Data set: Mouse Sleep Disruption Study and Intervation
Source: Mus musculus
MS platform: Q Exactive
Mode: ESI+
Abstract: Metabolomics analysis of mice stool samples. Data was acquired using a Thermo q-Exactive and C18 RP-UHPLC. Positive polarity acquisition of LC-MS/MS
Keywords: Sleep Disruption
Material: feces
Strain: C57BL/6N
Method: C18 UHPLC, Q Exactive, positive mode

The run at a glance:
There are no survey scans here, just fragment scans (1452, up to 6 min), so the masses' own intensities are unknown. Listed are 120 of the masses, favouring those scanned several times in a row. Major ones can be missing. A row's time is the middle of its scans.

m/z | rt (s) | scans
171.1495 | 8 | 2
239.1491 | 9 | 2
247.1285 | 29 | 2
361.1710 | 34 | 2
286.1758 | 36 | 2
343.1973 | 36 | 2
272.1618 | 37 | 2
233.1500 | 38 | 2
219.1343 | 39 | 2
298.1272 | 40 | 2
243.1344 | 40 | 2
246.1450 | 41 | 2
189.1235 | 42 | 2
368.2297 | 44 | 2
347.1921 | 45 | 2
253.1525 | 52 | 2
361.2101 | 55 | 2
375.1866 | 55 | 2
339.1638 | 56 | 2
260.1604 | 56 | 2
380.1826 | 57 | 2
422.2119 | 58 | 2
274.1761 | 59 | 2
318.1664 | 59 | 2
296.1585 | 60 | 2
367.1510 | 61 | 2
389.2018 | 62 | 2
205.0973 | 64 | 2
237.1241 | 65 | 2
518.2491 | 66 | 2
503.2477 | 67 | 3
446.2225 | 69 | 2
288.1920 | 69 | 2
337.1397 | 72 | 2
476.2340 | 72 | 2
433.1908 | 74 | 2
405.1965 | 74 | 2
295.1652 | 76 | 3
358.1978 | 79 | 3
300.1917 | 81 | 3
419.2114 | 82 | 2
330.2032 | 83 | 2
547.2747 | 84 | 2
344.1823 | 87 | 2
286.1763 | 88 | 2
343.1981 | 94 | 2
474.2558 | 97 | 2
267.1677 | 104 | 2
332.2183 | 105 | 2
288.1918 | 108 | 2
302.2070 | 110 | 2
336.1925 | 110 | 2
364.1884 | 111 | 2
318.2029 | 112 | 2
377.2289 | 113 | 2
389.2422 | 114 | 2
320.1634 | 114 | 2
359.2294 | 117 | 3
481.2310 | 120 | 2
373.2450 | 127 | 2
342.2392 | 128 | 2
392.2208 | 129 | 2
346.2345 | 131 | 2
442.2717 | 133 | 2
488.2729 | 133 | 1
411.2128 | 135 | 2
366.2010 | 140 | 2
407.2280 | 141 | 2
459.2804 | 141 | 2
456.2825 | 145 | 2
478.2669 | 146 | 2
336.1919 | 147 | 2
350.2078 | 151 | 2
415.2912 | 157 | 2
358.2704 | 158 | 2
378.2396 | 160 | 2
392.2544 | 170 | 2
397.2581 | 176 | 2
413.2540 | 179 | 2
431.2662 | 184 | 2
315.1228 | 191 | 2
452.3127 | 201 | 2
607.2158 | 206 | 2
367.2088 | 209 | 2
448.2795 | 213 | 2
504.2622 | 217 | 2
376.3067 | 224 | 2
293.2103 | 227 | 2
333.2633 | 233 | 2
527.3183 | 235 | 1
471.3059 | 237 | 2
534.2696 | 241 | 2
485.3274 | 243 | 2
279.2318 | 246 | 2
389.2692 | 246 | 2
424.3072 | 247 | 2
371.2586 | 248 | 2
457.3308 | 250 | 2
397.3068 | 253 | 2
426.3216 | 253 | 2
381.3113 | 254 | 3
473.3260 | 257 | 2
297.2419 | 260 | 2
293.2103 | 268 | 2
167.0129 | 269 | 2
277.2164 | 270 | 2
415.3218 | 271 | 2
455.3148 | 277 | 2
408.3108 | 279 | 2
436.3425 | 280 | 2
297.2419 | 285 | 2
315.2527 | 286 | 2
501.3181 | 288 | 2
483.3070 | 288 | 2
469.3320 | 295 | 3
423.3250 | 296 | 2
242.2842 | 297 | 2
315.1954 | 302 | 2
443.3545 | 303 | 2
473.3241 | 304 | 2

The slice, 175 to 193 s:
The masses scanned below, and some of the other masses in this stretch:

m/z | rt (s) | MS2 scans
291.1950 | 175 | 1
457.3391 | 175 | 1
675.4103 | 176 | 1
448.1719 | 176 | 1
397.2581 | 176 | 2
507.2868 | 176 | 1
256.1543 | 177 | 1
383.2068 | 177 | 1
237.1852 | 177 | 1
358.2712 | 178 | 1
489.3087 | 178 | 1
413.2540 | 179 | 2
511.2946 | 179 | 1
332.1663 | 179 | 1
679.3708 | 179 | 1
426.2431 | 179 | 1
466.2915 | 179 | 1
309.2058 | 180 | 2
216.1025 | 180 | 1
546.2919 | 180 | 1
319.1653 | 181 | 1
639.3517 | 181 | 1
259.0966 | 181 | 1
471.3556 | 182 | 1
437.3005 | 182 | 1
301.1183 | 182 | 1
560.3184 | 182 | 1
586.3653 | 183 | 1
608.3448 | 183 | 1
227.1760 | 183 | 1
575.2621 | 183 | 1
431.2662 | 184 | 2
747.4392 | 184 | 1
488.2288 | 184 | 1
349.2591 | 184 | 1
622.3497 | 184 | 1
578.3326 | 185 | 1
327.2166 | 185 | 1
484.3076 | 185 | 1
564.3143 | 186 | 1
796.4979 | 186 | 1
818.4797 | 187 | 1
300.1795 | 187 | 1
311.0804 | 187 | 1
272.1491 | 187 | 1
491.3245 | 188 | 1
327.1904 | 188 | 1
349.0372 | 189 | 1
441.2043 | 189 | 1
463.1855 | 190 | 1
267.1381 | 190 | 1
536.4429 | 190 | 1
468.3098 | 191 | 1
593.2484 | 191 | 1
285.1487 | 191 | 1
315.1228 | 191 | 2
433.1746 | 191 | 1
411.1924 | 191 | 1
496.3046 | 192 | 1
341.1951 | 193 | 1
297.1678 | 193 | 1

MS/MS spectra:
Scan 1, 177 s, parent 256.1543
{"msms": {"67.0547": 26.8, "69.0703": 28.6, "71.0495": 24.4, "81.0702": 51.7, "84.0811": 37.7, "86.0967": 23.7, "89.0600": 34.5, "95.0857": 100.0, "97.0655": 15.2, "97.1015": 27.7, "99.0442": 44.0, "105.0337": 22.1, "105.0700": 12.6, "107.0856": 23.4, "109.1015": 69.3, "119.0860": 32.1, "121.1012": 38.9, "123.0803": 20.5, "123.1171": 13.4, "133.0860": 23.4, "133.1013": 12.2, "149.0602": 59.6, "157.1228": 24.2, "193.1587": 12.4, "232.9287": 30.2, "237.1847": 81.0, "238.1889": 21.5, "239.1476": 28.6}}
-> Best ion formula, uncertain: C13H22NO4+. (p = 0.57).
Peak assignments:
- m/z 67.0547 C5H7+
- m/z 69.0703 C5H9+
- m/z 71.0495 C4H7O+
- m/z 81.0702 C6H9+
- m/z 84.0811 C5H10N+
- m/z 86.0967 C5H12N+
- m/z 89.0600 C4H9O2+
- m/z 95.0857 C7H11+
- m/z 97.0655 C6H9O+
- m/z 97.1015 C7H13+
- m/z 99.0442 C5H7O2+
- m/z 105.0337 C7H5O+
- m/z 105.0700 C8H9+
- m/z 107.0856 C8H11+
- m/z 109.1015 C8H13+
- m/z 119.0860 C9H11+
- m/z 121.1012 C9H13+
- m/z 123.0803 C8H11O+
- m/z 123.1171 C9H15+
- m/z 133.0860 C6H13O3+
- m/z 133.1013 C10H13+
- m/z 157.1228 C9H17O2+ (loss of C4H5NO2)

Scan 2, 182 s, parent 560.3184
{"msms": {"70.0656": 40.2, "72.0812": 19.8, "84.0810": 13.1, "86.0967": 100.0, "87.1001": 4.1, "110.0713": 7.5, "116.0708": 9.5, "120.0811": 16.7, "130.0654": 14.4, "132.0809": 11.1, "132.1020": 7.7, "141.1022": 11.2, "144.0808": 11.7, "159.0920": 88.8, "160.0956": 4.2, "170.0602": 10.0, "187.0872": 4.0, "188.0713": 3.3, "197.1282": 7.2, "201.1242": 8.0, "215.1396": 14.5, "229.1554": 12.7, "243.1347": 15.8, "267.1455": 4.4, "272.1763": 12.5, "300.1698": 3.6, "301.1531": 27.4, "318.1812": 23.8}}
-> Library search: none. No confident formula. By mass alone: 144.0808 C10H10N+, 132.0809 C9H10N+, 130.0654 C9H8N+, 116.0708 C5H10NO2+, 86.0967 C5H12N+, 84.0810 C5H10N+, 72.0812 C4H10N+, 70.0656 C4H8N+. Commonly read as 86.0967 (leucine or isoleucine immonium), 70.0656 (proline immonium), though other structures fit.

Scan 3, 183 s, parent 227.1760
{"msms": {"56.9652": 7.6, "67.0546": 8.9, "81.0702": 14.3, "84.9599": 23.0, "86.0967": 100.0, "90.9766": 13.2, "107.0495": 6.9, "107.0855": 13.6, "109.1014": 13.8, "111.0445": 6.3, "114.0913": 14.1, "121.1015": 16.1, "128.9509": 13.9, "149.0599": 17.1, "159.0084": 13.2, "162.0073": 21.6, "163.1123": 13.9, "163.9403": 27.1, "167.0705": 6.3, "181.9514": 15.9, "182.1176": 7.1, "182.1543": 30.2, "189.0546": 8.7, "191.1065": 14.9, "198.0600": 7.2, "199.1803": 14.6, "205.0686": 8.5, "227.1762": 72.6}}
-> Best ion formula, uncertain: C12H23N2O2+. (p = 0.55). Likely class: Carboxylic acids and derivatives.
Peak assignments:
- m/z 67.0546 C5H7+
- m/z 81.0702 C6H9+
- m/z 86.0967 C5H12N+
- m/z 107.0495 C7H7O+
- m/z 107.0855 C8H11+
- m/z 109.1014 C8H13+
- m/z 111.0445 C6H7O2+
- m/z 114.0913 C6H12NO+
- m/z 121.1015 C9H13+
- m/z 163.1123 C11H15O+
- m/z 182.1176 C10H16NO2+ (loss of C2H7N)
- m/z 182.1543 C11H20NO+ (loss of CH3NO)
- m/z 199.1803 C11H23N2O+ (loss of CO)
- m/z 227.1762 precursor
Structure candidates for C12H22N2O2 [M+H]+, most likely first:
- Cyclo-(Leu-Ile), CCC(C)C1N=C(O)C(CC(C)C)N=C1O: 0.18
- Cyclo(L-leucyl-leucyl), CC(C)CC1NC(=O)C(CC(C)C)NC1=O: 0.07
- cyclo(L-isoleucyl-isoleucyl), CCC(C)C1NC(=O)C(C(C)CC)NC1=O: 0.03
- none of these: 0.72

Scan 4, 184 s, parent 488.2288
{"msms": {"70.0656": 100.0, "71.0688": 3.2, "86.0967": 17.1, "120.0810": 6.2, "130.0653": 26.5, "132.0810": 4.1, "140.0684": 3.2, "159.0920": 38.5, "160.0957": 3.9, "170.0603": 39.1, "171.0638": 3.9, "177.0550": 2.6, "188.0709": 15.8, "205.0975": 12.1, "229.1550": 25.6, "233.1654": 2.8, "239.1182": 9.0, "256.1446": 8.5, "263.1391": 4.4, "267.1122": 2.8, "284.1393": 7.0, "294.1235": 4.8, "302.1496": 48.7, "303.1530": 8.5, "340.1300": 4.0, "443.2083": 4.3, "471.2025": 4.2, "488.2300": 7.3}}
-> [M+H]+ of C27H29N5O4; probably NC(Cc1c[nH]c2ccccc12)C(=O)N1CCCC1C(=O)NC(Cc1c[nH]c2ccccc12)C(=O)O or a near isomer. (p = 0.74).
Peak assignments:
- m/z 70.0656 C4H8N+
- m/z 86.0967 C5H12N+
- m/z 130.0653 C9H8N+
- m/z 132.0810 C9H10N+
- m/z 159.0920 C10H11N2+
- m/z 170.0603 C11H8NO+
- m/z 188.0709 C11H10NO2+
- m/z 205.0975 C11H13N2O2+
- m/z 229.1550 C11H21N2O3+
- m/z 239.1182 C15H15N2O+
- m/z 256.1446 C15H18N3O+
- m/z 263.1391 C14H19N2O3+
- m/z 284.1393 C16H18N3O2+
- m/z 294.1235 C17H16N3O2+
- m/z 302.1496 C16H20N3O3+
- m/z 443.2083 C26H27N4O3+ (loss of CH3NO)
- m/z 471.2025 C27H27N4O4+ (loss of NH3)
- m/z 488.2300 precursor

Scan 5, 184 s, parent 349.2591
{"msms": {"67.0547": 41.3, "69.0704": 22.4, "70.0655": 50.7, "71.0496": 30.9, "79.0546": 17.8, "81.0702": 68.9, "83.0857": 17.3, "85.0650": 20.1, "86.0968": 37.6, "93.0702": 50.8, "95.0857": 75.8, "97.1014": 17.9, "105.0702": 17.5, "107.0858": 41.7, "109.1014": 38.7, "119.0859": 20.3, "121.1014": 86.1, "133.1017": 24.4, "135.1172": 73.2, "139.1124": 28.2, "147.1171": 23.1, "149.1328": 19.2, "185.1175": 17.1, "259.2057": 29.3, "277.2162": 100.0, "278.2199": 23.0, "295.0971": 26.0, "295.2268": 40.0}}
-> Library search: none. Candidate ion formulas, none certain: C19H33N4O2+, score 0.08. Losses from the precursor: 3 H2O to 295.2268. By mass alone: 149.1328 C11H17+, 147.1171 C11H15+, 139.1124 C9H15O+, 135.1172 C10H15+, 133.1017 C10H13+, 121.1014 C9H13+, 119.0859 C9H11+, 109.1014 C8H13+, 107.0858 C8H11+, 105.0702 C8H9+, 97.1014 C7H13+, 95.0857 C7H11+, 93.0702 C7H9+, 86.0968 C5H12N+, 83.0857 C6H11+, 81.0702 C6H9+, 79.0546 C6H7+, 71.0496 C4H7O+, 70.0655 C4H8N+, 69.0704 C5H9+, 67.0547 C5H7+. Commonly read as 86.0968 (leucine or isoleucine immonium), 70.0655 (proline immonium), though other structures fit.

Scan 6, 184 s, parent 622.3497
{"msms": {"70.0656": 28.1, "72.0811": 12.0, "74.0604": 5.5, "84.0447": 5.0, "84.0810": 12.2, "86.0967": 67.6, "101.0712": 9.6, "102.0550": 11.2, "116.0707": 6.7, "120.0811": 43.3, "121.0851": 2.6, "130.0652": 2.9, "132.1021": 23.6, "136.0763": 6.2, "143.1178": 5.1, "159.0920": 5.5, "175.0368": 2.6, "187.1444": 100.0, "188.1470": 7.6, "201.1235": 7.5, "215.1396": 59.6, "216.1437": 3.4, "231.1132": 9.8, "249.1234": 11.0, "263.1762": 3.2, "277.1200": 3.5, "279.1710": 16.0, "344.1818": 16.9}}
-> Best ion formula, uncertain: C30H48N5O9+. This ion alone may not settle the call. (p = 0.58).
Peak assignments:
- m/z 70.0656 C4H8N+
- m/z 72.0811 C4H10N+
- m/z 74.0604 C3H8NO+
- m/z 84.0447 C4H6NO+
- m/z 84.0810 C5H10N+
- m/z 86.0967 C5H12N+
- m/z 101.0712 C4H9N2O+
- m/z 102.0550 C4H8NO2+
- m/z 116.0707 C5H10NO2+
- m/z 132.1021 C6H14NO2+
- m/z 136.0763 C8H10NO+
- m/z 143.1178 C7H15N2O+
- m/z 159.0920 C10H11N2+
- m/z 187.1444 C9H19N2O2+
- m/z 201.1235 C9H17N2O3+
- m/z 215.1396 C10H19N2O3+
- m/z 231.1132 C13H15N2O2+
- m/z 249.1234 C13H17N2O3+
- m/z 279.1710 C15H23N2O3+
- m/z 344.1818 C15H26N3O6+

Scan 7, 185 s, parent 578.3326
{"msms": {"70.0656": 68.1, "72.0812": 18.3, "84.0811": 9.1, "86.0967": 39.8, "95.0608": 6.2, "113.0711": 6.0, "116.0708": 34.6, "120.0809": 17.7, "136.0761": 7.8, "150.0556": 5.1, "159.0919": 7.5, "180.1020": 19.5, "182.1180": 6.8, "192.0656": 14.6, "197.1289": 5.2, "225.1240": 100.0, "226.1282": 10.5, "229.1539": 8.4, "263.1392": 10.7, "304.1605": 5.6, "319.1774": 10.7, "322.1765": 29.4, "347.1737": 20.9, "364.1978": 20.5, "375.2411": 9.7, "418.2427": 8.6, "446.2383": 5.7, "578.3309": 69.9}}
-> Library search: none. No confident formula. By mass alone: 159.0919 C10H11N2+, 116.0708 C5H10NO2+, 113.0711 C5H9N2O+, 95.0608 C5H7N2+, 86.0967 C5H12N+, 84.0811 C5H10N+, 72.0812 C4H10N+, 70.0656 C4H8N+. Commonly read as 86.0967 (leucine or isoleucine immonium), 70.0656 (proline immonium), though other structures fit.

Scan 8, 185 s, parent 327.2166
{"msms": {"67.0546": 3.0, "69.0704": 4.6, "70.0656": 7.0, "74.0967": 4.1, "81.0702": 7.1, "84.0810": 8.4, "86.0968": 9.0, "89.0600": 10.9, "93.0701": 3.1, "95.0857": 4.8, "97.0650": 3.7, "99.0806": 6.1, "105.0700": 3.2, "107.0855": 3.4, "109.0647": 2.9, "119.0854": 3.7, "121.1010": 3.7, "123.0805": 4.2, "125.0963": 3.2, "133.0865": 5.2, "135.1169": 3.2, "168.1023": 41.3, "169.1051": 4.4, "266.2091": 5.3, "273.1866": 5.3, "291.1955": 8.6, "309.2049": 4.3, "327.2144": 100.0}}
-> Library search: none. No confident formula. Losses from the precursor: H2O to 309.2049, 2 H2O to 291.1955, 3 H2O to 273.1866. By mass alone: 135.1169 C10H15+, 133.0865 C6H13O3+, 121.1010 C9H13+, 119.0854 C9H11+, 107.0855 C8H11+, 105.0700 C8H9+, 95.0857 C7H11+, 93.0701 C7H9+, 89.0600 C4H9O2+, 86.0968 C5H12N+, 84.0810 C5H10N+, 81.0702 C6H9+, 74.0967 C4H12N+, 70.0656 C4H8N+, 69.0704 C5H9+, 67.0546 C5H7+. Commonly read as 89.0600 (polyethylene glycol unit), 86.0968 (leucine or isoleucine immonium), 84.0810 (lysine or pipecolate immonium), though other structures fit.

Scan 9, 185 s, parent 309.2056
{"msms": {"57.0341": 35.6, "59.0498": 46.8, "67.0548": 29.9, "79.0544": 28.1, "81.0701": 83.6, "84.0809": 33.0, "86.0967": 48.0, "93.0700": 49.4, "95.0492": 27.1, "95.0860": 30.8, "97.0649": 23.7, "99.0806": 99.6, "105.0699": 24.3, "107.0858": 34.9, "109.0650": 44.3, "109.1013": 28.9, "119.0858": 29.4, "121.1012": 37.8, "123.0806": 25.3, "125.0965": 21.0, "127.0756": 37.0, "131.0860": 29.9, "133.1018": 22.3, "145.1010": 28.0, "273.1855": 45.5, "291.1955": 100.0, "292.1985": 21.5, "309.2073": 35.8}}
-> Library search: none. No confident formula. Losses from the precursor: H2O to 291.1955, 2 H2O to 273.1855. By mass alone: 145.1010 C11H13+, 133.1018 C10H13+, 131.0860 C10H11+, 121.1012 C9H13+, 119.0858 C9H11+, 109.1013 C8H13+, 107.0858 C8H11+, 105.0699 C8H9+, 95.0860 C7H11+, 93.0700 C7H9+, 86.0967 C5H12N+, 84.0809 C5H10N+, 81.0701 C6H9+, 79.0544 C6H7+, 67.0548 C5H7+, 59.0498 C3H7O+, 57.0341 C3H5O+. Commonly read as 86.0967 (leucine or isoleucine immonium), 84.0809 (lysine or pipecolate immonium), though other structures fit.

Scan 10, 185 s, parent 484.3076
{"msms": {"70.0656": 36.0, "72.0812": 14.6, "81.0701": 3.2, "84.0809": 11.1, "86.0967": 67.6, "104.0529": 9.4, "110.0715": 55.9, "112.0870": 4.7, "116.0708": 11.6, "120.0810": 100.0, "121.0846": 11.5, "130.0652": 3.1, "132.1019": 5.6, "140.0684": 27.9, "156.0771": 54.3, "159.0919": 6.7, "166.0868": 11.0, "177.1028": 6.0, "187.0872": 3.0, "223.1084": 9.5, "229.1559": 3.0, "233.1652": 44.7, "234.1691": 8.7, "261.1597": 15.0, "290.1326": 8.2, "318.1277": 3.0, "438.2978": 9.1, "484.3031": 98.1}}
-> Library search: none. No confident formula. By mass alone: 159.0919 C10H11N2+, 116.0708 C5H10NO2+, 86.0967 C5H12N+, 84.0809 C5H10N+, 72.0812 C4H10N+, 70.0656 C4H8N+. Commonly read as 86.0967 (leucine or isoleucine immonium), 70.0656 (proline immonium), though other structures fit.

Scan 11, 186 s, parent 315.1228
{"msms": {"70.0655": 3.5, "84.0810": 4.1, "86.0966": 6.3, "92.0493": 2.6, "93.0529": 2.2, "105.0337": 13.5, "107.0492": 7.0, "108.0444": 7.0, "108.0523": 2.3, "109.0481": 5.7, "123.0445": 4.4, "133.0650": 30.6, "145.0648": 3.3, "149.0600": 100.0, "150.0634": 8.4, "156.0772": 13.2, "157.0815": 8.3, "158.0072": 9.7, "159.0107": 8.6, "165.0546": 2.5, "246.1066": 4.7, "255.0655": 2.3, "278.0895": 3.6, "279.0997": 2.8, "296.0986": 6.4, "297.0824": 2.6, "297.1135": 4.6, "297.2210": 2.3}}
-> C18H19O5+; most likely C18H18O5 as [M+H]+. No structure assigned. (p = 0.95). Likely class: Furanoid lignans.
Peak assignments:
- m/z 105.0337 C7H5O+
- m/z 107.0492 C7H7O+
- m/z 123.0445 C7H7O2+
- m/z 133.0650 C9H9O+
- m/z 149.0600 C9H9O2+
- m/z 297.1135 C18H17O4+ (loss of H2O)
Structure candidates for C18H18O5 [M+H]+, most likely first:
- 4-Hydroxyenterolactone, O=C1OCC(Cc2cccc(O)c2)C1Cc1ccc(O)c(O)c1: 0.07
- 4'-Hydroxyenterolactone, O=C1OCC(Cc2ccc(O)c(O)c2)C1Cc1cccc(O)c1: 0.05
- 5-Hydroxyenterolactone, O=C1OCC(Cc2cccc(O)c2)C1Cc1cc(O)cc(O)c1: 0.04
- 6'-Hydroxyenterolactone, O=C1OCC(Cc2cc(O)ccc2O)C1Cc1cccc(O)c1: 0.03
- none of these: 0.81

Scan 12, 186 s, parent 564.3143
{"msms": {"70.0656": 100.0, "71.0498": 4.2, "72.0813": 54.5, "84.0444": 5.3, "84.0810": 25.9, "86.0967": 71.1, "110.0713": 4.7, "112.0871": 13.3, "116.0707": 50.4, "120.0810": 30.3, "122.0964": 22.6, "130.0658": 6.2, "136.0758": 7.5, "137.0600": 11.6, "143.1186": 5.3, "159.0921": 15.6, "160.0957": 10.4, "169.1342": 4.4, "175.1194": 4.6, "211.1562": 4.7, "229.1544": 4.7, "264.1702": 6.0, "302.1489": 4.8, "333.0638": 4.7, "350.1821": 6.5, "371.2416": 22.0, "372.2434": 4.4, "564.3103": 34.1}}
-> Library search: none. No confident formula. By mass alone: 143.1186 C7H15N2O+, 130.0658 C9H8N+, 122.0964 C8H12N+, 116.0707 C5H10NO2+, 86.0967 C5H12N+, 84.0810 C5H10N+, 84.0444 C4H6NO+, 72.0813 C4H10N+, 70.0656 C4H8N+. Commonly read as 86.0967 (leucine or isoleucine immonium), 84.0810 (lysine or pipecolate immonium), 70.0656 (proline immonium), though other structures fit.

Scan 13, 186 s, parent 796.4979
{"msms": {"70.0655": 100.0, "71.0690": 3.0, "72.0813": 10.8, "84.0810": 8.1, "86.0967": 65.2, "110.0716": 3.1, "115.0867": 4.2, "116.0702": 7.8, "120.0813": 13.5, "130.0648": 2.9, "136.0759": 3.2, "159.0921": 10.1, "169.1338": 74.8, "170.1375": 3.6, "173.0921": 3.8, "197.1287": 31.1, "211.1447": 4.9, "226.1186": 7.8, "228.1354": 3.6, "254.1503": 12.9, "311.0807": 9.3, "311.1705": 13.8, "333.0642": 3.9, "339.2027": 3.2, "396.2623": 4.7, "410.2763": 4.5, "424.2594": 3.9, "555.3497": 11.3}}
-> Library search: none. No confident formula. By mass alone: 116.0702 C5H10NO2+, 86.0967 C5H12N+, 84.0810 C5H10N+, 72.0813 C4H10N+, 70.0655 C4H8N+. Commonly read as 86.0967 (leucine or isoleucine immonium), 70.0655 (proline immonium), though other structures fit.

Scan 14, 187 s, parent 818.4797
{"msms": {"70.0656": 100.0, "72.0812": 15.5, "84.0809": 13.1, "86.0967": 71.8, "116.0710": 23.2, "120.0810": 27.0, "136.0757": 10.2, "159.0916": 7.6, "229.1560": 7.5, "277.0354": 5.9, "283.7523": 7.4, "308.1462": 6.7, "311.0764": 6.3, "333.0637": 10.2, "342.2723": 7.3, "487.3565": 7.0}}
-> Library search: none. No confident formula. By mass alone: 159.0916 C10H11N2+, 116.0710 C5H10NO2+, 86.0967 C5H12N+, 84.0809 C5H10N+, 72.0812 C4H10N+, 70.0656 C4H8N+. Commonly read as 86.0967 (leucine or isoleucine immonium), 70.0656 (proline immonium), though other structures fit.

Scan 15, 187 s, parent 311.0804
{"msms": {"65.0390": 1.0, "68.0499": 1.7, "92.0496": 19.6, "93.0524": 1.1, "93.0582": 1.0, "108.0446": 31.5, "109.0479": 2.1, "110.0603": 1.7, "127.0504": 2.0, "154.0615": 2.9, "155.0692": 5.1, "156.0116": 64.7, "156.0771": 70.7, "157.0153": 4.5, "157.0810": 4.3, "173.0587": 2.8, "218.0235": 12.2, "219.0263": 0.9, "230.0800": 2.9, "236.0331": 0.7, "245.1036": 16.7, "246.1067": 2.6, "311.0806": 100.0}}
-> Neutral formula C12H14N4O4S ([M+H]+); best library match Sulfadimethoxine, SMILES COc1cc(NS(=O)(=O)c2ccc(N)cc2)nc(OC)n1. Could also be Sulfadoxine (COc1ncnc(NS(=O)(=O)c2ccc(N)cc2)c1OC). (Benzene and substituted derivatives).
Peak assignments:
- m/z 65.0390 C5H5+
- m/z 92.0496 C6H6N+
- m/z 108.0446 C6H6NO+
- m/z 110.0603 C6H8NO+
- m/z 127.0504 C5H7N2O2+
- m/z 154.0615 C6H8N3O2+
- m/z 156.0116 C6H6NO2S+
- m/z 156.0771 C6H10N3O2+
- m/z 218.0235 C6H8N3O4S+ (loss of C6H7N)
- m/z 245.1036 C12H13N4O2+ (loss of H2O2S)
- m/z 311.0806 precursor

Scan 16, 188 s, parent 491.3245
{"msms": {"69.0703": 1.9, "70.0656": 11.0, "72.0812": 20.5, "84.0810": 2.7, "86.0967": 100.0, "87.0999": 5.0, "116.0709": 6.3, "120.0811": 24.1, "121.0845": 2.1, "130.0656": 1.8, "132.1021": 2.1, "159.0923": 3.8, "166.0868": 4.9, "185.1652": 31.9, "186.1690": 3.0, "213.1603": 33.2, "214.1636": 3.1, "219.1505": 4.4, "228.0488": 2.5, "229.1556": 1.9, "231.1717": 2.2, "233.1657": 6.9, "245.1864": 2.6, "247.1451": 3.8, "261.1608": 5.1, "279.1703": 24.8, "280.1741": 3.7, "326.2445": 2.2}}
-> Tentatively CC(C)CC(N)C(=O)NC(CC(C)C)C(=O)NC(C(=O)NC(Cc1ccccc1)C(=O)O)C(C)C or a related isomer (C26H42N4O5, [M+H]+). (p = 0.53).
Peak assignments:
- m/z 70.0656 C4H8N+
- m/z 72.0812 C4H10N+
- m/z 86.0967 C5H12N+
- m/z 116.0709 C5H10NO2+
- m/z 166.0868 C9H12NO2+
- m/z 185.1652 C10H21N2O+
- m/z 213.1603 C11H21N2O2+
- m/z 219.1505 C13H19N2O+
- m/z 233.1657 C14H21N2O+
- m/z 261.1608 C15H21N2O2+
- m/z 279.1703 C15H23N2O3+

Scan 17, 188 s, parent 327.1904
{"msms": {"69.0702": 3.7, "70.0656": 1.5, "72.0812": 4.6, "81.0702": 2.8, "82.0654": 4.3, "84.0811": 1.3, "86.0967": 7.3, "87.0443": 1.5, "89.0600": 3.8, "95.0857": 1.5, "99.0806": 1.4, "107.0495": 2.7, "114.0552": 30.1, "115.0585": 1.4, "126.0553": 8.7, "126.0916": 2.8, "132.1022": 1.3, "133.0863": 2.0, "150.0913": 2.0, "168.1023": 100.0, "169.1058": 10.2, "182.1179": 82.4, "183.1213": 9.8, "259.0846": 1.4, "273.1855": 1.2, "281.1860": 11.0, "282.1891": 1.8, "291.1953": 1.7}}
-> C16H27N2O5+; most likely C16H26N2O5 as [M+H]+. No structure assigned. (p = 0.71).
Peak assignments:
- m/z 72.0812 C4H10N+
- m/z 82.0654 C5H8N+
- m/z 86.0967 C5H12N+
- m/z 114.0552 C5H8NO2+
- m/z 126.0553 C6H8NO2+
- m/z 168.1023 C9H14NO2+
- m/z 182.1179 C10H16NO2+
- m/z 281.1860 C15H25N2O3+ (loss of CH2O2)

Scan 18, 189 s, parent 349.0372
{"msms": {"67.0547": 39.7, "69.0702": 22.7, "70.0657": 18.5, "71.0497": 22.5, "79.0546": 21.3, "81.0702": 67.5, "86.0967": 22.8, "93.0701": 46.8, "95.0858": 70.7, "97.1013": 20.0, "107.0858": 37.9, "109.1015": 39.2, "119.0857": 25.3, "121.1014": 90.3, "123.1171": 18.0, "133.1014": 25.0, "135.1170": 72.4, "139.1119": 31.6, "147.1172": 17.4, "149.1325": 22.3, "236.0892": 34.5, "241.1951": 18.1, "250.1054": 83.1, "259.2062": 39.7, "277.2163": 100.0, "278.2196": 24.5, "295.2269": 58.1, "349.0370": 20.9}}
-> Comes out with scan 15, and the two masses fit one molecule, C12H14N4O4S, as [M+H]+ there and [M+K]+ here. From this scan alone: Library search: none. No confident formula. By mass alone: 147.1172 C11H15+, 135.1170 C10H15+, 133.1014 C10H13+, 123.1171 C9H15+, 121.1014 C9H13+, 119.0857 C9H11+, 109.1015 C8H13+, 107.0858 C8H11+, 97.1013 C7H13+, 95.0858 C7H11+, 93.0701 C7H9+, 86.0967 C5H12N+, 81.0702 C6H9+, 79.0546 C6H7+, 71.0497 C4H7O+, 70.0657 C4H8N+, 69.0702 C5H9+, 67.0547 C5H7+. Commonly read as 86.0967 (leucine or isoleucine immonium), 70.0657 (proline immonium), though other structures fit.

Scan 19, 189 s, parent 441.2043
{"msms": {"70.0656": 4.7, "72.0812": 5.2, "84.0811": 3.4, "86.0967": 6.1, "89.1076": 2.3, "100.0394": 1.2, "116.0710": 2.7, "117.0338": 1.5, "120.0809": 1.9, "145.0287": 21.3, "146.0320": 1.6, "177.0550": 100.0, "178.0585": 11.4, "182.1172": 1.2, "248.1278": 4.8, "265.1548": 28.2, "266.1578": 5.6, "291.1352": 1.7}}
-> Level 3: C24H28N2O6 | [M+H]+ | Diferuloyl putrescine or isomer | COc1cc(C=CC(=O)NCCCCNC(=O)C=Cc2ccc(O)c(OC)c2)ccc1O. Compound class: Phenols.
Peak assignments:
- m/z 117.0338 C8H5O+
- m/z 145.0287 C9H5O2+
- m/z 177.0550 C10H9O3+
- m/z 248.1278 C14H18NO3+
- m/z 265.1548 C14H21N2O3+
- m/z 291.1352 C15H19N2O4+

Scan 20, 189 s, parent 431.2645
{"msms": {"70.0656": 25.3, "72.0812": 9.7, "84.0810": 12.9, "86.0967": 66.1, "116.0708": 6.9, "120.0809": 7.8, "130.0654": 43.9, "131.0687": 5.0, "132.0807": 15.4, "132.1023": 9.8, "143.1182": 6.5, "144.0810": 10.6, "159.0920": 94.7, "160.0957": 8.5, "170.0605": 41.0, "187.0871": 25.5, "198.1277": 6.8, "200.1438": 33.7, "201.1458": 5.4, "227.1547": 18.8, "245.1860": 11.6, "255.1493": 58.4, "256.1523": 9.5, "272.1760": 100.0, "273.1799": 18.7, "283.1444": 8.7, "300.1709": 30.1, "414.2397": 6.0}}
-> Tentatively CCC(C)C(NC(=O)C(N)Cc1c[nH]c2ccccc12)C(=O)NC(CC(C)C)C(=O)O or a related isomer (C23H34N4O4, [M+H]+). (p = 0.53).
Peak assignments:
- m/z 70.0656 C4H8N+
- m/z 72.0812 C4H10N+
- m/z 84.0810 C5H10N+
- m/z 86.0967 C5H12N+
- m/z 116.0708 C5H10NO2+
- m/z 130.0654 C9H8N+
- m/z 132.0807 C9H10N+
- m/z 132.1023 C6H14NO2+
- m/z 143.1182 C7H15N2O+
- m/z 144.0810 C10H10N+
- m/z 159.0920 C10H11N2+
- m/z 170.0605 C11H8NO+
- m/z 187.0871 C11H11N2O+
- m/z 198.1277 C14H16N+
- m/z 200.1438 C14H18N+
- m/z 227.1547 C15H19N2+
- m/z 245.1860 C12H25N2O3+
- m/z 255.1493 C16H19N2O+
- m/z 272.1760 C16H22N3O+
- m/z 283.1444 C17H19N2O2+
- m/z 300.1709 C17H22N3O2+
- m/z 414.2397 C23H32N3O4+ (loss of NH3)
Structure candidates for C23H34N4O4 [M+H]+, most likely first:
- CCC(C)C(NC(=O)C(N)Cc1c[nH]c2ccccc12)C(=O)NC(CC(C)C)C(=O)O: 0.13
- CCC(C)C(NC(=O)C(CC(C)C)NC(=O)C(N)Cc1c[nH]c2ccccc12)C(=O)O: 0.11
- CCC(C)C(NC(=O)C(NC(=O)C(N)Cc1c[nH]c2ccccc12)C(C)CC)C(=O)O: 0.09
- CC(C)CC(NC(=O)C(CC(C)C)NC(=O)C(N)Cc1c[nH]c2ccccc12)C(=O)O: 0.09
- none of these: 0.58

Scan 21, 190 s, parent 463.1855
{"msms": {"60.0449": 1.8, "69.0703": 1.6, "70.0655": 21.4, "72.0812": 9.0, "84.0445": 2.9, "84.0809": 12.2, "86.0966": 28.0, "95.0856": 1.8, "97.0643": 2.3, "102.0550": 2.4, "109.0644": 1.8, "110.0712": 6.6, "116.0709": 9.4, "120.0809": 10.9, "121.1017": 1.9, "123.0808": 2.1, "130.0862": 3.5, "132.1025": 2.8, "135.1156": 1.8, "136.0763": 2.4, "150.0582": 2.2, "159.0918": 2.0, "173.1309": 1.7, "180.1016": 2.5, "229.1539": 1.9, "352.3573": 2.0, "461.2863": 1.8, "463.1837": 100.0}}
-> Elutes with scan 19, and together they fit one molecule, C24H28N2O6, as [M+H]+ there and [M+Na]+ here. [M+Na]+ of C24H28N2O6; best candidate, uncertain: Diferuloyl putrescine, COc1cc(C=CC(=O)NCCCCNC(=O)C=Cc2ccc(O)c(OC)c2)ccc1O. (p = 0.61). Likely class: Cinnamic acids and derivatives. This scan alone may not settle the call.
Peak assignments:
- m/z 60.0449 C2H6NO+
- m/z 69.0703 C5H9+
- m/z 70.0655 C4H8N+
- m/z 72.0812 C4H10N+
- m/z 84.0445 C4H6NO+
- m/z 84.0809 C5H10N+
- m/z 86.0966 C5H12N+
- m/z 95.0856 C7H11+
- m/z 97.0643 C6H9O+
- m/z 102.0550 C4H8NO2+
- m/z 109.0644 C7H9O+
- m/z 116.0709 C5H10NO2+
- m/z 121.1017 C9H13+
- m/z 123.0808 C8H11O+
- m/z 130.0862 C6H12NO2+
- m/z 132.1025 C6H14NO2+
- m/z 136.0763 C8H10NO+
- m/z 159.0918 C10H11N2+
- m/z 180.1016 C10H14NO2+
- m/z 463.1837 precursor
Structure candidates for C24H28N2O6 [M+Na]+, most likely first:
- Diferuloyl putrescine, COc1cc(C=CC(=O)NCCCCNC(=O)C=Cc2ccc(O)c(OC)c2)ccc1O: 0.61
- COc1ccc(C=CC(=O)NCCCCNC(=O)C=Cc2ccc(OC)c(O)c2)cc1O: 0.04
- none of these: 0.35

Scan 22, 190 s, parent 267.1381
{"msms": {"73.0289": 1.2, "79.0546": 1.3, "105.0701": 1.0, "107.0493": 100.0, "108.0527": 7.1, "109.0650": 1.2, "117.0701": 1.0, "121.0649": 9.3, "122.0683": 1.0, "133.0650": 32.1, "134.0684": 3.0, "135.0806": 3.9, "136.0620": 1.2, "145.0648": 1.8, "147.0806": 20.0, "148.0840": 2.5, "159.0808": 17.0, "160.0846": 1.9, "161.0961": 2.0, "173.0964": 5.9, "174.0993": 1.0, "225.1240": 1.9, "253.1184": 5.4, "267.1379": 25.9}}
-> C18H19O2+; most likely C18H18O2 as [M+H]+. No structure assigned. (p = 0.79).
Peak assignments:
- m/z 107.0493 C7H7O+
- m/z 121.0649 C8H9O+
- m/z 133.0650 C9H9O+
- m/z 147.0806 C10H11O+
- m/z 159.0808 C11H11O+
- m/z 173.0964 C12H13O+ (loss of C6H6O)
- m/z 267.1379 precursor
Structure candidates for C18H18O2 [M+H]+, most likely first:
- 4b,5,6,10b,11,12-hexahydrochrysene-2,8-diol, Oc1ccc2c(c1)CCC1c3ccc(O)cc3CCC21: 0.08
- Oc1ccc2c(c1)CCC1(C2)Cc2ccc(O)cc2C1: 0.05
- Oc1ccc2c(c1)CC1(CC2)Cc2ccc(O)cc2C1: 0.04
- none of these: 0.83

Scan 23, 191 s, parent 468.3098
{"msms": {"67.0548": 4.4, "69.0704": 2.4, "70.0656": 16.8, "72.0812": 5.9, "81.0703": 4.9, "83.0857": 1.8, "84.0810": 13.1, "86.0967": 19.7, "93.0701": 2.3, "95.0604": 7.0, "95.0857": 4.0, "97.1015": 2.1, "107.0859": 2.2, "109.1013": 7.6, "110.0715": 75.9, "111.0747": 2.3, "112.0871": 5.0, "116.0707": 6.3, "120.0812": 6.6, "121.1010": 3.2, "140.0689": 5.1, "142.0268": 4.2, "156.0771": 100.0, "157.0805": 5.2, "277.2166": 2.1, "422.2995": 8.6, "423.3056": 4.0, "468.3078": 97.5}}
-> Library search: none. Candidate ion formulas, none certain: C24H42N3O6+, score 0.09. By mass alone: 116.0707 C5H10NO2+, 109.1013 C8H13+, 95.0604 C5H7N2+, 86.0967 C5H12N+, 84.0810 C5H10N+, 72.0812 C4H10N+, 70.0656 C4H8N+. Commonly read as 86.0967 (leucine or isoleucine immonium), 70.0656 (proline immonium), though other structures fit.

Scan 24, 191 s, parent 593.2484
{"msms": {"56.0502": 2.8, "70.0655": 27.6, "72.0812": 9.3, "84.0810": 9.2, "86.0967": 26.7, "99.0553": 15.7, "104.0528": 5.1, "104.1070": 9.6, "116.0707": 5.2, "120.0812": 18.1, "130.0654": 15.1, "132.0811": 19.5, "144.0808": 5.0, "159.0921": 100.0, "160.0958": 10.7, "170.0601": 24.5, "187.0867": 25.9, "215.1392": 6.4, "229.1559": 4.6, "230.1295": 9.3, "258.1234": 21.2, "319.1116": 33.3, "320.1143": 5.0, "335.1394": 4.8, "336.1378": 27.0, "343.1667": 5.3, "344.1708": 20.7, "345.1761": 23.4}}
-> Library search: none. No confident formula. By mass alone: 132.0811 C9H10N+, 130.0654 C9H8N+, 116.0707 C5H10NO2+, 104.1070 C5H14NO+, 99.0553 C4H7N2O+, 86.0967 C5H12N+, 84.0810 C5H10N+, 72.0812 C4H10N+, 70.0655 C4H8N+. Commonly read as 130.0654 (indole methylene), 86.0967 (leucine or isoleucine immonium), 70.0655 (proline immonium), though other structures fit.

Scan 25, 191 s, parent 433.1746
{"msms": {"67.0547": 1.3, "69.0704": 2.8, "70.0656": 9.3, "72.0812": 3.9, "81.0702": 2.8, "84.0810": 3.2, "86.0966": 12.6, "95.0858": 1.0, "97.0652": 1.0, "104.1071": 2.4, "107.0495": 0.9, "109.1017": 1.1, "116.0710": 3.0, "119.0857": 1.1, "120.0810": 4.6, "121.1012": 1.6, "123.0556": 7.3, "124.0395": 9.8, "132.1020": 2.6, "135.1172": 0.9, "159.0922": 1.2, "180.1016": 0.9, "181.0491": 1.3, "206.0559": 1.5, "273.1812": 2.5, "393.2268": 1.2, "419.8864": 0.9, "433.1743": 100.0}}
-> [M+Na]+ of C23H26N2O5; best candidate, uncertain: COc1cc(C=CC(=O)NCCCCNC(=O)C=Cc2ccc(O)cc2)ccc1O. (p = 0.66). Likely class: Cinnamic acids and derivatives. This ion alone may not settle the call.
Peak assignments:
- m/z 67.0547 C5H7+
- m/z 69.0704 C5H9+
- m/z 70.0656 C4H8N+
- m/z 72.0812 C4H10N+
- m/z 81.0702 C6H9+
- m/z 84.0810 C5H10N+
- m/z 86.0966 C5H12N+
- m/z 95.0858 C7H11+
- m/z 97.0652 C6H9O+
- m/z 104.1071 C5H14NO+
- m/z 107.0495 C7H7O+
- m/z 109.1017 C8H13+
- m/z 116.0710 C5H10NO2+
- m/z 119.0857 C9H11+
- m/z 121.1012 C9H13+
- m/z 123.0556 C6H7N2O+
- m/z 124.0395 C6H6NO2+
- m/z 132.1020 C6H14NO2+
- m/z 135.1172 C10H15+
- m/z 159.0922 C10H11N2+
- m/z 180.1016 C10H14NO2+
- m/z 181.0491 C9H9O4+
- m/z 206.0559 C9H11NaO4+•
- m/z 433.1743 precursor

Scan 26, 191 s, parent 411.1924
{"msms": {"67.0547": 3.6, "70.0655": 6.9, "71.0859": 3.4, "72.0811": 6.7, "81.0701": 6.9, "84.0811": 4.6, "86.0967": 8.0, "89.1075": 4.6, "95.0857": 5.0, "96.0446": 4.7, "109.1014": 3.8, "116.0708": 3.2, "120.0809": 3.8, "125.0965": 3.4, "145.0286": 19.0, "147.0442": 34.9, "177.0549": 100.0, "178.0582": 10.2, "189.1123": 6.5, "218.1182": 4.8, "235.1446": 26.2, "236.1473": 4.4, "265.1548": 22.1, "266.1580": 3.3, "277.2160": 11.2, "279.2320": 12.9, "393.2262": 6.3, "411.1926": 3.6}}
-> Comes out with scan 25, and together they fit one molecule, C23H26N2O5, as [M+Na]+ there and [M+H]+ here. Likely COc1cc(C=CC(=O)NCCCCNC(=O)C=Cc2ccc(O)cc2)ccc1O (C23H26N2O5, [M+H]+). (p = 0.70). Likely class: Cinnamic acids and derivatives.
Peak assignments:
- m/z 70.0655 C4H8N+
- m/z 72.0811 C4H10N+
- m/z 81.0701 C6H9+
- m/z 84.0811 C5H10N+
- m/z 86.0967 C5H12N+
- m/z 89.1075 C4H13N2+
- m/z 95.0857 C7H11+
- m/z 96.0446 C5H6NO+
- m/z 145.0286 C9H5O2+
- m/z 147.0442 C9H7O2+ coumaroyl acylium
- m/z 177.0549 C10H9O3+ feruloyl acylium
- m/z 189.1123 C9H17O4+
- m/z 218.1182 C13H16NO2+
- m/z 235.1446 C13H19N2O2+
- m/z 265.1548 C14H21N2O3+
- m/z 411.1926 precursor
Structure candidates for C23H26N2O5 [M+H]+, most likely first:
- COc1cc(C=CC(=O)NCCCCNC(=O)C=Cc2ccc(O)cc2)ccc1O: 0.70
- Coumaroyl feruloylputrescine, COc1cc(C=CC(=O)N(CCCCN)C(=O)C=Cc2ccc(O)cc2)ccc1O: 0.04
- none of these: 0.26

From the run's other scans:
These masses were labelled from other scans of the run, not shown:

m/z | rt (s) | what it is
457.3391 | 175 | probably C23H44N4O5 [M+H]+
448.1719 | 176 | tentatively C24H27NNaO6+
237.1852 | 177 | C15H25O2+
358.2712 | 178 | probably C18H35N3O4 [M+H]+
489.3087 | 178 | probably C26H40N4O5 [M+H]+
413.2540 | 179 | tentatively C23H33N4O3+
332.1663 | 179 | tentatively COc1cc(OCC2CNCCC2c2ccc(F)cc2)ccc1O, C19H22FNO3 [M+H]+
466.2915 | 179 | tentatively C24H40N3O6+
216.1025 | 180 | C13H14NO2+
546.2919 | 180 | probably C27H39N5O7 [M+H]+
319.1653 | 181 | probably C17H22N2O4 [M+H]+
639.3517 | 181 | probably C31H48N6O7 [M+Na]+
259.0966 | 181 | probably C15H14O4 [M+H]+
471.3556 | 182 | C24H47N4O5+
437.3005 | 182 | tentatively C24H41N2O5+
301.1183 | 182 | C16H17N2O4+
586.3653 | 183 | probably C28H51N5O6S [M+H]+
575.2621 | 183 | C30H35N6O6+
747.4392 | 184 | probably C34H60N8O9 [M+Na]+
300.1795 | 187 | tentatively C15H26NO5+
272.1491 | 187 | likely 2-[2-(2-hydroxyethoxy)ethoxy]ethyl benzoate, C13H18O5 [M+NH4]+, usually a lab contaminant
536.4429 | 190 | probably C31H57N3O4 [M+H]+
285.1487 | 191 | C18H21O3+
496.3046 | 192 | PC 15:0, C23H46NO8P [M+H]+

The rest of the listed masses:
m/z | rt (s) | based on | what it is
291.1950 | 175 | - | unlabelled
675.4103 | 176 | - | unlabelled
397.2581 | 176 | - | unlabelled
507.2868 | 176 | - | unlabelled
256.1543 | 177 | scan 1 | tentatively C13H22NO4+
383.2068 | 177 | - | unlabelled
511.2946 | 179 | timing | probably [M+Na]+ of the molecule that gives 489.3087 (C26H40N4O5)
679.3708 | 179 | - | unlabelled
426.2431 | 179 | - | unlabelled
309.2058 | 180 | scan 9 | unlabelled
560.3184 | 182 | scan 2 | unlabelled
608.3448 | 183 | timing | probably [M+Na]+ of the molecule that gives 586.3653 (C28H51N5O6S)
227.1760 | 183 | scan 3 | tentatively C12H23N2O2+
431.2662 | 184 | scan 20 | tentatively CCC(C)C(NC(=O)C(N)Cc1c[nH]c2ccccc12)C(=O)NC(CC(C)C)C(=O)O or an isomer, C23H34N4O4 [M+H]+
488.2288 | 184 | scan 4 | likely NC(Cc1c[nH]c2ccccc12)C(=O)N1CCCC1C(=O)NC(Cc1c[nH]c2ccccc12)C(=O)O or an isomer, C27H29N5O4 [M+H]+
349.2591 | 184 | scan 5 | unlabelled
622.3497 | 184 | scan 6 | tentatively C30H48N5O9+
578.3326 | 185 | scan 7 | unlabelled
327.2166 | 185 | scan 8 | unlabelled
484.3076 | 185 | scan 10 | unlabelled
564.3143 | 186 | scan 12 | unlabelled
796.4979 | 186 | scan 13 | unlabelled
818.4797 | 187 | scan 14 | unlabelled
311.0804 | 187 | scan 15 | putatively Sulfadimethoxine or an isomer, C12H14N4O4S [M+H]+, often an added standard
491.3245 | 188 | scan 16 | tentatively CC(C)CC(N)C(=O)NC(CC(C)C)C(=O)NC(C(=O)NC(Cc1ccccc1)C(=O)O)C(C)C or an isomer, C26H42N4O5 [M+H]+
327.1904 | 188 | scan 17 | probably C16H26N2O5 [M+H]+
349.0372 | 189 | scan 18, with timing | probably [M+K]+ of the molecule that gives 311.0804 (putatively Sulfadimethoxine or an isomer), often an added standard
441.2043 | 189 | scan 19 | tentatively Diferuloyl putrescine or an isomer, C24H28N2O6 [M+H]+
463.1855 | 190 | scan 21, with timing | probably [M+Na]+ of the molecule that gives 441.2043 (tentatively Diferuloyl putrescine or an isomer)
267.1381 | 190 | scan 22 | probably C18H18O2 [M+H]+
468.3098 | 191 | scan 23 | unlabelled
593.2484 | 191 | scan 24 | unlabelled
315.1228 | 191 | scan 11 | probably C18H18O5 [M+H]+
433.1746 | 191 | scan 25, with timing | probably [M+Na]+ of the molecule that gives 411.1924 (C23H26N2O5)
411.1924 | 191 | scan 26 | likely COc1cc(C=CC(=O)NCCCCNC(=O)C=Cc2ccc(O)cc2)ccc1O, C23H26N2O5 [M+H]+
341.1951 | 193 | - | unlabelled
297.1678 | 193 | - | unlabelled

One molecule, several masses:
- At 178 s, 2 masses probably come from one molecule, C26H40N4O5: 489.3087 [M+H]+ and 511.2946 [M+Na]+.
- At 183 s, 2 masses probably come from one molecule, C28H51N5O6S: 586.3653 [M+H]+ and 608.3448 [M+Na]+.
- At 187 s, 2 masses probably come from one molecule, putatively Sulfadimethoxine or an isomer (C12H14N4O4S), often an added standard: 311.0804 [M+H]+ and 349.0372 [M+K]+.
- At 189 s, 2 masses probably come from one molecule, tentatively Diferuloyl putrescine or an isomer (C24H28N2O6): 441.2043 [M+H]+ and 463.1855 [M+Na]+.
- At 191 s, 2 masses probably come from one molecule, likely COc1cc(C=CC(=O)NCCCCNC(=O)C=Cc2ccc(O)cc2)ccc1O (C23H26N2O5): 411.1924 [M+H]+ and 433.1746 [M+Na]+.